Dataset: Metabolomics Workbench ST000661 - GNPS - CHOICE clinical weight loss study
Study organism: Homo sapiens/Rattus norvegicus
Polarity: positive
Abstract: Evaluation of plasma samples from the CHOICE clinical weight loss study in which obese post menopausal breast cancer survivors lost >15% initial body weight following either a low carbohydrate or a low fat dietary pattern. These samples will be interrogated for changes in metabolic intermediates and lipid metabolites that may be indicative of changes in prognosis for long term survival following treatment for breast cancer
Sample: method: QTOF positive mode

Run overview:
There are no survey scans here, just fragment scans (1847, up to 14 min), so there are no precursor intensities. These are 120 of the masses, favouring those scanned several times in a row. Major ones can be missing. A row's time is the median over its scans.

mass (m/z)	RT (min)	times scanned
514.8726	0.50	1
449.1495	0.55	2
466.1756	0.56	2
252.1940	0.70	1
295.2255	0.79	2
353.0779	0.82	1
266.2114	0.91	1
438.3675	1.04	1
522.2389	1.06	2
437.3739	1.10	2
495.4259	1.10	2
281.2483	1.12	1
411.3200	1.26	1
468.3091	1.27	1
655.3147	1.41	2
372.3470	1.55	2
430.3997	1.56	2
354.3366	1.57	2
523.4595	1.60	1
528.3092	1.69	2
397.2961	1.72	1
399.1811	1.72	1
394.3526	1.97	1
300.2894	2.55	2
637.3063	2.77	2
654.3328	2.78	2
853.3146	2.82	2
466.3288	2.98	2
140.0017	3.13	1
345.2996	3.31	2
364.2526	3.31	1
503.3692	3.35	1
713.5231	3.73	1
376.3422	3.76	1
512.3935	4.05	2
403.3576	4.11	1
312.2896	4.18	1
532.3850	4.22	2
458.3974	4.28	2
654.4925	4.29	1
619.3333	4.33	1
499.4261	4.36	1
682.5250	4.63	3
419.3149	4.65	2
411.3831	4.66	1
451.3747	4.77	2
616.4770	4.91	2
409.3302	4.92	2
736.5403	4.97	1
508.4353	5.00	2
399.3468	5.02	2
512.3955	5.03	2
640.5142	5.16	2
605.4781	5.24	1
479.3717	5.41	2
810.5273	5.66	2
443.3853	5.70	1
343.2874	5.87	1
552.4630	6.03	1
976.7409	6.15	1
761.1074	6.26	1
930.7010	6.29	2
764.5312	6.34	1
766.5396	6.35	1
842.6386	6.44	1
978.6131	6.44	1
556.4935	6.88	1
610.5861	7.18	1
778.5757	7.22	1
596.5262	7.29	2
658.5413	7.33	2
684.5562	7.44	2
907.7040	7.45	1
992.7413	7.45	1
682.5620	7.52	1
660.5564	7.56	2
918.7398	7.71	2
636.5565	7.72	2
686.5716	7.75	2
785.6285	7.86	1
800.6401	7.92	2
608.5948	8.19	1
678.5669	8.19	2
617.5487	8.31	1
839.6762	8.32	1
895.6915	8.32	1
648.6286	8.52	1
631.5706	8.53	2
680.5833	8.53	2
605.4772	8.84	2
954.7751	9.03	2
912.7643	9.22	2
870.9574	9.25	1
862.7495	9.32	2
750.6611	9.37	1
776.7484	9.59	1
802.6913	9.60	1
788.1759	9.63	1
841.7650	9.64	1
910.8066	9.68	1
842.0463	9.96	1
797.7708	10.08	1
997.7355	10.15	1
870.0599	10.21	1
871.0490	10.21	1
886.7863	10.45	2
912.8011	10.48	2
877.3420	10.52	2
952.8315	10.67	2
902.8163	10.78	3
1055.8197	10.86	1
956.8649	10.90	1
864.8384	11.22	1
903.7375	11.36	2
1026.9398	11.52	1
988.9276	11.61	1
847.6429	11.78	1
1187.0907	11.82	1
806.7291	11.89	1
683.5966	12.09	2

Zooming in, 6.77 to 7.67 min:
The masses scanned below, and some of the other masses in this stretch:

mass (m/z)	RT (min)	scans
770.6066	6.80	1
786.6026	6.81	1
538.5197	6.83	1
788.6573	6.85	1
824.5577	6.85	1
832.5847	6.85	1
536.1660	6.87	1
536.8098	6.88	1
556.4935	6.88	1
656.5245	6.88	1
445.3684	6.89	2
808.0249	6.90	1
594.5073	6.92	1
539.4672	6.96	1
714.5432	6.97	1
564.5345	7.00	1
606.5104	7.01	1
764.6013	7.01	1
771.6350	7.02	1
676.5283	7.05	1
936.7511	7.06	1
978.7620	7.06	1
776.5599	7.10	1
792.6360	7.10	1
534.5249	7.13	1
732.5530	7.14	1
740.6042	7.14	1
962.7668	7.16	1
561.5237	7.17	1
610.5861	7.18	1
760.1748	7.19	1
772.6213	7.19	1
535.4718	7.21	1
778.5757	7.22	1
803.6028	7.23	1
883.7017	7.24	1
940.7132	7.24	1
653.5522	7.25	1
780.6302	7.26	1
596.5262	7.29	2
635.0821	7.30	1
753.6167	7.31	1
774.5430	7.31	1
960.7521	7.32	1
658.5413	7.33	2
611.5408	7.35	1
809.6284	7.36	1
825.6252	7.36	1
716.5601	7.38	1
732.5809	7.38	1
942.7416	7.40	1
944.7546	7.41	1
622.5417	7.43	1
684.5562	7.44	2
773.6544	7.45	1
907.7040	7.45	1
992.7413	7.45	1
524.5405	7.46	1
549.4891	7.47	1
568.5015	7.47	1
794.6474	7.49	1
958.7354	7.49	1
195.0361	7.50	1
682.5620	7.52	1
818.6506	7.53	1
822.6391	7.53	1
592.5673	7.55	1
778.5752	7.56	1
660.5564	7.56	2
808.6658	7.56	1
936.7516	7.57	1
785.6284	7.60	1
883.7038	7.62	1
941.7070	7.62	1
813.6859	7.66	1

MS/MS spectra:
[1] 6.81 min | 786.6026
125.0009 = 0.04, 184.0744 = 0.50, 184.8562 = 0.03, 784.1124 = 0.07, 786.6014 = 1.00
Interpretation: Level 3: PC 36:2 | C44H84NO8P | [M+H]+.
Peak formulas, by exact mass:
- 786.6014 = C44H85NO8P+ precursor
- 184.0744 = C5H15NO4P+
- 125.0009 = C2H6O4P+

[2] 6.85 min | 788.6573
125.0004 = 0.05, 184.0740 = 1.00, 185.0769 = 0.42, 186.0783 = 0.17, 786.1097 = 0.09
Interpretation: Lipid PC O-37:1 (C45H90NO7P, [M+H]+); chains and positions are not fixed. (p = 0.94).
Peak formulas, by exact mass:
- 184.0740 = C5H15NO4P+
- 125.0004 = C2H6O4P+

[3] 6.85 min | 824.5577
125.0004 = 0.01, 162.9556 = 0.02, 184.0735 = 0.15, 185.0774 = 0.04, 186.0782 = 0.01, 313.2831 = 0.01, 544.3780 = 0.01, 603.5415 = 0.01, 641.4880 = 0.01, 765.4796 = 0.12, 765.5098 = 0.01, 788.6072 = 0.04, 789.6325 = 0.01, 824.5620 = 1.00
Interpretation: Appears at about the same time as scan 1, and together they fit one molecule, C44H84NO8P, as [M+H]+ there and [M+K]+ here. The ion is then C44H84KNO8P+.

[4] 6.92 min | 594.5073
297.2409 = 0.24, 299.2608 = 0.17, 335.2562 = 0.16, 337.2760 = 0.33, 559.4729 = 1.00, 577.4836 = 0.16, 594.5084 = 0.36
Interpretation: [M+NH4]+ of DG 33:3, C36H64O5 (rule-based lipid annotation).
Peak formulas, by exact mass:
- 594.5084 = C36H68NO5+ precursor
- 577.4836 = C36H65O5+
- 559.4729 = C36H63O4+
- 337.2760 = C21H37O3+

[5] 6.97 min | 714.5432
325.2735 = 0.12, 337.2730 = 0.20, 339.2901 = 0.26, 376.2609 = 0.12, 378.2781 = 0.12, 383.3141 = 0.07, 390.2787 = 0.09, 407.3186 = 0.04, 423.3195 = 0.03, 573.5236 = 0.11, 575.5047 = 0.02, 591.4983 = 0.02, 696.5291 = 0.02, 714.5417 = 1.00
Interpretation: C40H77NO7P+; most likely C40H76NO7P as [M+H]+. No structure assigned. (p = 0.92). Likely class: Glycerophospholipids.
Peak formulas, by exact mass:
- 714.5417 = C40H77NO7P+ precursor
- 575.5047 = C37H67O4+
- 573.5236 = C38H69O3+
- 407.3186 = C25H43O4+
- 383.3141 = C23H43O4+
- 376.2609 = C19H39NO4P+
- 339.2901 = C21H39O3+
- 337.2730 = C21H37O3+
- 325.2735 = C20H37O3+

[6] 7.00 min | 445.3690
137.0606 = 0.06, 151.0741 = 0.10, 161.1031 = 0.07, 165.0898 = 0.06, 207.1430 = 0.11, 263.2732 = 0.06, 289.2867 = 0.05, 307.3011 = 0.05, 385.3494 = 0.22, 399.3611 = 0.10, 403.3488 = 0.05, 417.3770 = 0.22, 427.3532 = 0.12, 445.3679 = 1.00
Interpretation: The ion is C29H49O3+. This scan alone may not settle the call.

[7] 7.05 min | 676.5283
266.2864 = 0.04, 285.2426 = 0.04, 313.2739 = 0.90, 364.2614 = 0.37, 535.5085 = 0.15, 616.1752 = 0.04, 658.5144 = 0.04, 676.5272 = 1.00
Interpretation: [M+H]+ of C37H74NO7P. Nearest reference: PE O-32:1; the fit is partial.
Peak formulas, by exact mass:
- 676.5272 = C37H75NO7P+ precursor
- 364.2614 = C18H39NO4P+
- 313.2739 = C19H37O3+
- 285.2426 = C17H33O3+
- 266.2864 = C18H36N+

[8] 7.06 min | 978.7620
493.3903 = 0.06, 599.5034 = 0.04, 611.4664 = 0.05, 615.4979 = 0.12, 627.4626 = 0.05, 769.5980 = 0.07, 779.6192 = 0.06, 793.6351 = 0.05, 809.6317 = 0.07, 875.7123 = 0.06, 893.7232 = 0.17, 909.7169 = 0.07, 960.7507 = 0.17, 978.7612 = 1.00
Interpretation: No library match. No confident formula. Precursor loses H2O to 960.7507.

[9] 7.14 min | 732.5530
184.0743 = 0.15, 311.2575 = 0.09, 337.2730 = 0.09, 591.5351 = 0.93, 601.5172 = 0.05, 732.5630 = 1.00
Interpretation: The ion is C40H79NO8P+. (p = 0.99). Likely class: Glycerophospholipids.
Peak formulas, by exact mass:
- 732.5630 = C40H79NO8P+ precursor
- 601.5172 = C39H69O4+
- 591.5351 = C38H71O4+
- 337.2730 = C21H37O3+
- 311.2575 = C19H35O3+
- 184.0743 = C5H15NO4P+

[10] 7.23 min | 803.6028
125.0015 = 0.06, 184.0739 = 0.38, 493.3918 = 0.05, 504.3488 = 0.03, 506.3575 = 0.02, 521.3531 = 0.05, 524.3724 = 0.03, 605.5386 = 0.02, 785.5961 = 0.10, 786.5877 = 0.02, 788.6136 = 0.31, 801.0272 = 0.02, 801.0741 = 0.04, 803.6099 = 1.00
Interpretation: Ion formula probably C47H84N2O6P+. (p = 0.61).
Peak formulas, by exact mass:
- 803.6099 = C47H84N2O6P+ precursor
- 785.5961 = C47H82N2O5P+
- 521.3531 = C29H50N2O4P+
- 184.0739 = C5H15NO4P+

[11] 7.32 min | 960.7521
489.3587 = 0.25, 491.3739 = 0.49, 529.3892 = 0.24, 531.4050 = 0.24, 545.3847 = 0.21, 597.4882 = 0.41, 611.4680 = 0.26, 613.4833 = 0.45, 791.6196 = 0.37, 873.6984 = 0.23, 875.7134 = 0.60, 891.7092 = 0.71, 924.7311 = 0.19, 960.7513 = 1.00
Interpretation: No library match. No confident formula. Precursor loses 2 H2O to 924.7311.

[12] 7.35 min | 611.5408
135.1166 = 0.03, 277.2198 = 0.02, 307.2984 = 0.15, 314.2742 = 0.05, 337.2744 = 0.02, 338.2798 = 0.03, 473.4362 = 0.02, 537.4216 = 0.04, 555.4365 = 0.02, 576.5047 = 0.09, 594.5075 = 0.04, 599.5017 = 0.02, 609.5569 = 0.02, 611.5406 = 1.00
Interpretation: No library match. No confident formula. Precursor loses H2O + NH3 to 576.5047. Small ions: 135.1166 C10H15+.

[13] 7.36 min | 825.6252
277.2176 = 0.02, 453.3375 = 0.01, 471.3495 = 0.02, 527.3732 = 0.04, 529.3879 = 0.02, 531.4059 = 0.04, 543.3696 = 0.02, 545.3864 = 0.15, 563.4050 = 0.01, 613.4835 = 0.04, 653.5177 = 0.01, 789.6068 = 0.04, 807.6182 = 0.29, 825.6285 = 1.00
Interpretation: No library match. No confident formula. Precursor loses H2O to 807.6182, 2 H2O to 789.6068.

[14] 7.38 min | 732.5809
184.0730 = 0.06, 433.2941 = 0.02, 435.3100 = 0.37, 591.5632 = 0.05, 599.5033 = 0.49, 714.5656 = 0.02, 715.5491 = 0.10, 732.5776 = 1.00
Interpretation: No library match. Candidate ion formulas, none certain: C44H78NO7+, score 0.13. Precursor loses C2H8NO4P to 591.5632.

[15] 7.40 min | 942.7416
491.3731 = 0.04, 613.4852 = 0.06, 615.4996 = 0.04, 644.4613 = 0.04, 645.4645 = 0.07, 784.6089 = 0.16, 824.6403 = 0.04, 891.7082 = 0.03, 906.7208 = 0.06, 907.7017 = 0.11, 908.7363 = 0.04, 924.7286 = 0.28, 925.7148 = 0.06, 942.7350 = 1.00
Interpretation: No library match. No confident formula. Precursor loses NH3 to 925.7148, 2 H2O to 906.7208.

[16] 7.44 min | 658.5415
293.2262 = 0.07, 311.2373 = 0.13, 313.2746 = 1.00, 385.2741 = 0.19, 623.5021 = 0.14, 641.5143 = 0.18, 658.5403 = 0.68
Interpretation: [M+NH4]+ of DG 16:0_22:6, C41H68O5 (rule-based lipid annotation).
Peak formulas, by exact mass:
- 658.5403 = C41H72NO5+ precursor
- 641.5143 = C41H69O5+
- 623.5021 = C41H67O4+
- 385.2741 = C25H37O3+
- 313.2746 = C19H37O3+
- 311.2373 = C22H31O+
- 293.2262 = C22H29+

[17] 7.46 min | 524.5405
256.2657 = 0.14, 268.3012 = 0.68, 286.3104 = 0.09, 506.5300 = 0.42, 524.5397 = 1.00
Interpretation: C34H70NO2+; most likely C34H69NO2 as [M+H]+. No structure assigned. (p = 0.98).
Peak formulas, by exact mass:
- 524.5397 = C34H70NO2+ precursor
- 506.5300 = C34H68NO+
- 286.3104 = C18H40NO+
- 268.3012 = C18H38N+
- 256.2657 = C16H34NO+

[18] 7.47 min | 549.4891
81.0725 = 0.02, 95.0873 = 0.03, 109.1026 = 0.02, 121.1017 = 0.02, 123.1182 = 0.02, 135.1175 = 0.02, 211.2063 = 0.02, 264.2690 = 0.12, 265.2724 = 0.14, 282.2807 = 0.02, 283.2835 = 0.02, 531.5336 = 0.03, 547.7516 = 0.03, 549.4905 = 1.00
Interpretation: Ion formula probably C35H65O4+. This ion alone may not settle the call.

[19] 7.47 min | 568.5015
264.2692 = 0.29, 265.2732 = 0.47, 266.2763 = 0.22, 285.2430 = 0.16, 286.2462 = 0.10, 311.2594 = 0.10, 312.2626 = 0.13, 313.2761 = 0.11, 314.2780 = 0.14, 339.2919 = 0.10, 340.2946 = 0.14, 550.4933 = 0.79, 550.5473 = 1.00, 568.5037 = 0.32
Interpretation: Appears at about the same time as scan 17, and together they fit one molecule, C34H69NO2, as [M+H]+ there and [M+2Na-H]+ here. Going by this scan only: The ion is C35H67O5+. The selected precursor is its M+1 isotope peak.

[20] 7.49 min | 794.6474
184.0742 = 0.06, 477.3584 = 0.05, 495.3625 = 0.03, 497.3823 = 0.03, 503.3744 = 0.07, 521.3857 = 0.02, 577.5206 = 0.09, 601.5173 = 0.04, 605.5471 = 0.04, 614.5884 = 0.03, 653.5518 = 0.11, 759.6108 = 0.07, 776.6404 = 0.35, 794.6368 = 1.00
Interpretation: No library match. No confident formula. Precursor loses H2O to 776.6404, H2O + NH3 to 759.6108.

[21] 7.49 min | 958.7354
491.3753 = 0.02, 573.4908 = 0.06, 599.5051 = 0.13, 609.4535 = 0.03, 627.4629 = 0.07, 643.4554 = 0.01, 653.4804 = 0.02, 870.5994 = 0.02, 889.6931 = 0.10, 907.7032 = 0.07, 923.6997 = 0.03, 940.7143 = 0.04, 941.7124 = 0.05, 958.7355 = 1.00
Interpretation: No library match. No confident formula. Precursor loses NH3 to 941.7124, H2O + NH3 to 923.6997.

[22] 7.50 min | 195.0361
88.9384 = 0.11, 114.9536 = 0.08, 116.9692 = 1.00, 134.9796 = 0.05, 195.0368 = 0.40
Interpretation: Likely inorganic or metal-containing ion. (p = 0.80)

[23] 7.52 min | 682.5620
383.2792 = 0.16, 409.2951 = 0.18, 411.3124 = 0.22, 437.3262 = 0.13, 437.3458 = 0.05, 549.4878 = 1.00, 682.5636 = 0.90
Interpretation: Ion formula probably C40H76NO7+. (p = 0.65).
Peak formulas, by exact mass:
- 682.5636 = C40H76NO7+ precursor
- 549.4878 = C35H65O4+
- 437.3458 = C23H49O7+
- 437.3262 = C26H45O5+
- 411.3124 = C24H43O5+
- 409.2951 = C24H41O5+
- 383.2792 = C22H39O5+

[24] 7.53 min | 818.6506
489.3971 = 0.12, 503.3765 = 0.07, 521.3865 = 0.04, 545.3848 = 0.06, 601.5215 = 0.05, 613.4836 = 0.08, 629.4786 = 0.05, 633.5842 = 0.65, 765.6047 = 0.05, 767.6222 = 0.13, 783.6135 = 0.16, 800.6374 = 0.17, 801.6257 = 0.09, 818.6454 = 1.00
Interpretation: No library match. No confident formula. Precursor loses NH3 to 801.6257, H2O + NH3 to 783.6135.

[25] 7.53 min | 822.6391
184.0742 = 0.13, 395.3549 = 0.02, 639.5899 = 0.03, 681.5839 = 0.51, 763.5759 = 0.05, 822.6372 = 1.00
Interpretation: Tentatively the lipid PC O-40:5 (C48H88NO7P, [M+H]+). (p = 0.56).
Peak formulas, by exact mass:
- 822.6372 = C48H89NO7P+ precursor
- 395.3549 = C25H47O3+
- 184.0742 = C5H15NO4P+

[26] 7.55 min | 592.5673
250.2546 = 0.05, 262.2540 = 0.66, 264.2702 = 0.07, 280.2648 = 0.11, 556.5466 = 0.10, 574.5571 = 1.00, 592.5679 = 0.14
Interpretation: Tentatively the lipid Cer 38:2;O2 (C38H73NO3, [M+H]+). (p = 0.59).
Peak formulas, by exact mass:
- 592.5679 = C38H74NO3+ precursor
- 574.5571 = C38H72NO2+
- 556.5466 = C38H70NO+
- 280.2648 = C18H34NO+
- 264.2702 = C18H34N+
- 262.2540 = C18H32N+
- 250.2546 = C17H32N+

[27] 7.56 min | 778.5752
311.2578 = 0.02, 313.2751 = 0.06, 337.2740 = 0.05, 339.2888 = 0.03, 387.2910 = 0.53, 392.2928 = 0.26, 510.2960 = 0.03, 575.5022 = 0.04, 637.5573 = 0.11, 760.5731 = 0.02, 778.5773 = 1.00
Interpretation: Tentatively the lipid PE O-40:6 (C45H80NO7P, [M+H]+). (p = 0.53).
Peak formulas, by exact mass:
- 778.5773 = C45H81NO7P+ precursor
- 637.5573 = C43H73O3+
- 575.5022 = C37H67O4+
- 510.2960 = C27H45NO6P+
- 392.2928 = C20H43NO4P+
- 387.2910 = C25H39O3+
- 339.2888 = C21H39O3+
- 337.2740 = C21H37O3+
- 313.2751 = C19H37O3+
- 311.2578 = C19H35O3+

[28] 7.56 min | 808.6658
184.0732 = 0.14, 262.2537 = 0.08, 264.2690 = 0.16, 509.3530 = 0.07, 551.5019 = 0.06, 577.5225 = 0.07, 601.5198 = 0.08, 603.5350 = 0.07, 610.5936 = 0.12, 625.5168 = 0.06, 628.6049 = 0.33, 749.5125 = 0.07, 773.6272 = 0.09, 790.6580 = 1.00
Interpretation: C48H90NO8+; most likely C48H89NO8 as [M+H]+. No structure assigned. (p = 0.89).
Peak formulas, by exact mass:
- 790.6580 = C48H88NO7+
- 773.6272 = C48H85O7+
- 628.6049 = C42H78NO2+
- 610.5936 = C42H76NO+
- 603.5350 = C39H71O4+
- 601.5198 = C39H69O4+
- 577.5225 = C37H69O4+
- 551.5019 = C35H67O4+
- 264.2690 = C18H34N+
- 262.2537 = C18H32N+

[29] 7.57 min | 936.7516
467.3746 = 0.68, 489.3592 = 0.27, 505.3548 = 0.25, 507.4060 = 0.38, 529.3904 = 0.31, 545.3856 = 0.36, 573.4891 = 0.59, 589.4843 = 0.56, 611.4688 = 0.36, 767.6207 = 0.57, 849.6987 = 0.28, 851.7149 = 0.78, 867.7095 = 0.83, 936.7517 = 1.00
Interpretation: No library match. No confident formula.

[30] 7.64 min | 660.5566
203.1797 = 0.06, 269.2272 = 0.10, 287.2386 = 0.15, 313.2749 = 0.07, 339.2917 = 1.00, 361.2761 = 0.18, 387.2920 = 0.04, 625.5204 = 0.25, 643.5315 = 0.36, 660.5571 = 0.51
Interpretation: Lipid: DG 18:1_20:4 (C41H70O5, [M+NH4]+).
Peak formulas, by exact mass:
- 660.5571 = C41H74NO5+ precursor
- 643.5315 = C41H71O5+
- 625.5204 = C41H69O4+
- 387.2920 = C25H39O3+
- 361.2761 = C23H37O3+
- 339.2917 = C21H39O3+
- 313.2749 = C19H37O3+
- 287.2386 = C20H31O+
- 269.2272 = C20H29+
- 203.1797 = C15H23+

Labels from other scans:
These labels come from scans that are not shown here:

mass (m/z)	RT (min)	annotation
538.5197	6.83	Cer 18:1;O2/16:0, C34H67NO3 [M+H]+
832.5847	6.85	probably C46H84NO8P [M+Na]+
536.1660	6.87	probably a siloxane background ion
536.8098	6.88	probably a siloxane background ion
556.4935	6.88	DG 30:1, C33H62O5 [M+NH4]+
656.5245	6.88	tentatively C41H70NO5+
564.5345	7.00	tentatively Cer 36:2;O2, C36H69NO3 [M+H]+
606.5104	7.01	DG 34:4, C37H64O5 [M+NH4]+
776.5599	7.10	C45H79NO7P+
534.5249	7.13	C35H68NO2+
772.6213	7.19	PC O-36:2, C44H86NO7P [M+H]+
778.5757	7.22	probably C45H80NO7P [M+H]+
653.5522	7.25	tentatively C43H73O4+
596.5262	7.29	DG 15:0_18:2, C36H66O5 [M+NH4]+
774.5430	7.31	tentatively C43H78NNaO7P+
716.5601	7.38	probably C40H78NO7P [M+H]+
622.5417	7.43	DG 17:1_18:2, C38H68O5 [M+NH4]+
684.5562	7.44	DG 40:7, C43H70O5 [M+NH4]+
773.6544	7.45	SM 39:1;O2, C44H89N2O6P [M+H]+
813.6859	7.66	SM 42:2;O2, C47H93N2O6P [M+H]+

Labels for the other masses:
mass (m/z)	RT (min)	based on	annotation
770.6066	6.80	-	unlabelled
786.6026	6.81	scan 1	PC 36:2, C44H84NO8P [M+H]+
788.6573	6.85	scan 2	PC O-37:1, C45H90NO7P [M+H]+
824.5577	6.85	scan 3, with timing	probably [M+K]+ of the molecule that gives 786.6026 (PC 36:2)
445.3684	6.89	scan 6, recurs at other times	probably C29H49O3+ (perhaps background, or a peak's tail)
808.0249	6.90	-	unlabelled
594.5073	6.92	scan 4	DG 33:3, C36H64O5 [M+NH4]+
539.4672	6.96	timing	probably [M+H]+ of the molecule that gives 556.4935 (DG 30:1)
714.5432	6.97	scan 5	probably C40H76NO7P [M+H]+
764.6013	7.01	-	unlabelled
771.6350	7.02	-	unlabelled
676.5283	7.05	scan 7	tentatively PE O-32:1 or an isomer, C37H74NO7P [M+H]+
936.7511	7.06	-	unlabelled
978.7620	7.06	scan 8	unlabelled
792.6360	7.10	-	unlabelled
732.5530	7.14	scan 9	C40H79NO8P+
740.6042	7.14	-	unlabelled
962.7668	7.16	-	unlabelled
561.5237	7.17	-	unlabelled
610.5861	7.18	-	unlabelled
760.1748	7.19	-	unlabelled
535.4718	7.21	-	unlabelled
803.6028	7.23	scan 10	tentatively C47H84N2O6P+
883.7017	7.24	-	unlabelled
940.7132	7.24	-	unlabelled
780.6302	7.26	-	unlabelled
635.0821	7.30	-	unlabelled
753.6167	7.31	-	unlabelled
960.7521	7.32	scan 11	unlabelled
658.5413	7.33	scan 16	DG 16:0_22:6, C41H68O5 [M+NH4]+
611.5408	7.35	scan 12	unlabelled
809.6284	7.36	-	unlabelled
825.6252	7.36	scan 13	unlabelled
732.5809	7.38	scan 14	unlabelled
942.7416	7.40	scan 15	unlabelled
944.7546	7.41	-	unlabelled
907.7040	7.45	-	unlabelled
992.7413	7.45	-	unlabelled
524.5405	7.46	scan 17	probably C34H69NO2 [M+H]+
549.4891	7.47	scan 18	tentatively C35H65O4+
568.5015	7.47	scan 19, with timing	probably [M+2Na-H]+ of the molecule that gives 524.5405 (C34H69NO2)
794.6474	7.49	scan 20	unlabelled
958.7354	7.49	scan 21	unlabelled
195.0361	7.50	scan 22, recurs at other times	probably an inorganic or metal-containing ion (perhaps background, or a peak's tail)
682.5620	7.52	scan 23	tentatively C40H76NO7+
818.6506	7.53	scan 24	unlabelled
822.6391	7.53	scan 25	tentatively PC O-40:5, C48H88NO7P [M+H]+
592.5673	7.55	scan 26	tentatively Cer 38:2;O2, C38H73NO3 [M+H]+
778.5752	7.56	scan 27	tentatively PE O-40:6, C45H80NO7P [M+H]+
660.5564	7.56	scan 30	DG 18:1_20:4, C41H70O5 [M+NH4]+
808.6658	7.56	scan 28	probably C48H89NO8 [M+H]+
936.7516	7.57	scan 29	unlabelled
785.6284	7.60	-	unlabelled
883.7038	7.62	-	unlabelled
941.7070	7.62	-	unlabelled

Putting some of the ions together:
- At 6.81 min, 2 masses probably come from one molecule, PC 36:2 (C44H84NO8P): 786.6026 [M+H]+ and 824.5577 [M+K]+.
- At 6.88 min, 2 masses probably come from one molecule, DG 30:1 (C33H62O5): 556.4935 [M+NH4]+ and 539.4672 [M+H]+.
- At 7.46 min, 2 masses probably come from one molecule, C34H69NO2: 524.5405 [M+H]+ and 568.5015 [M+2Na-H]+.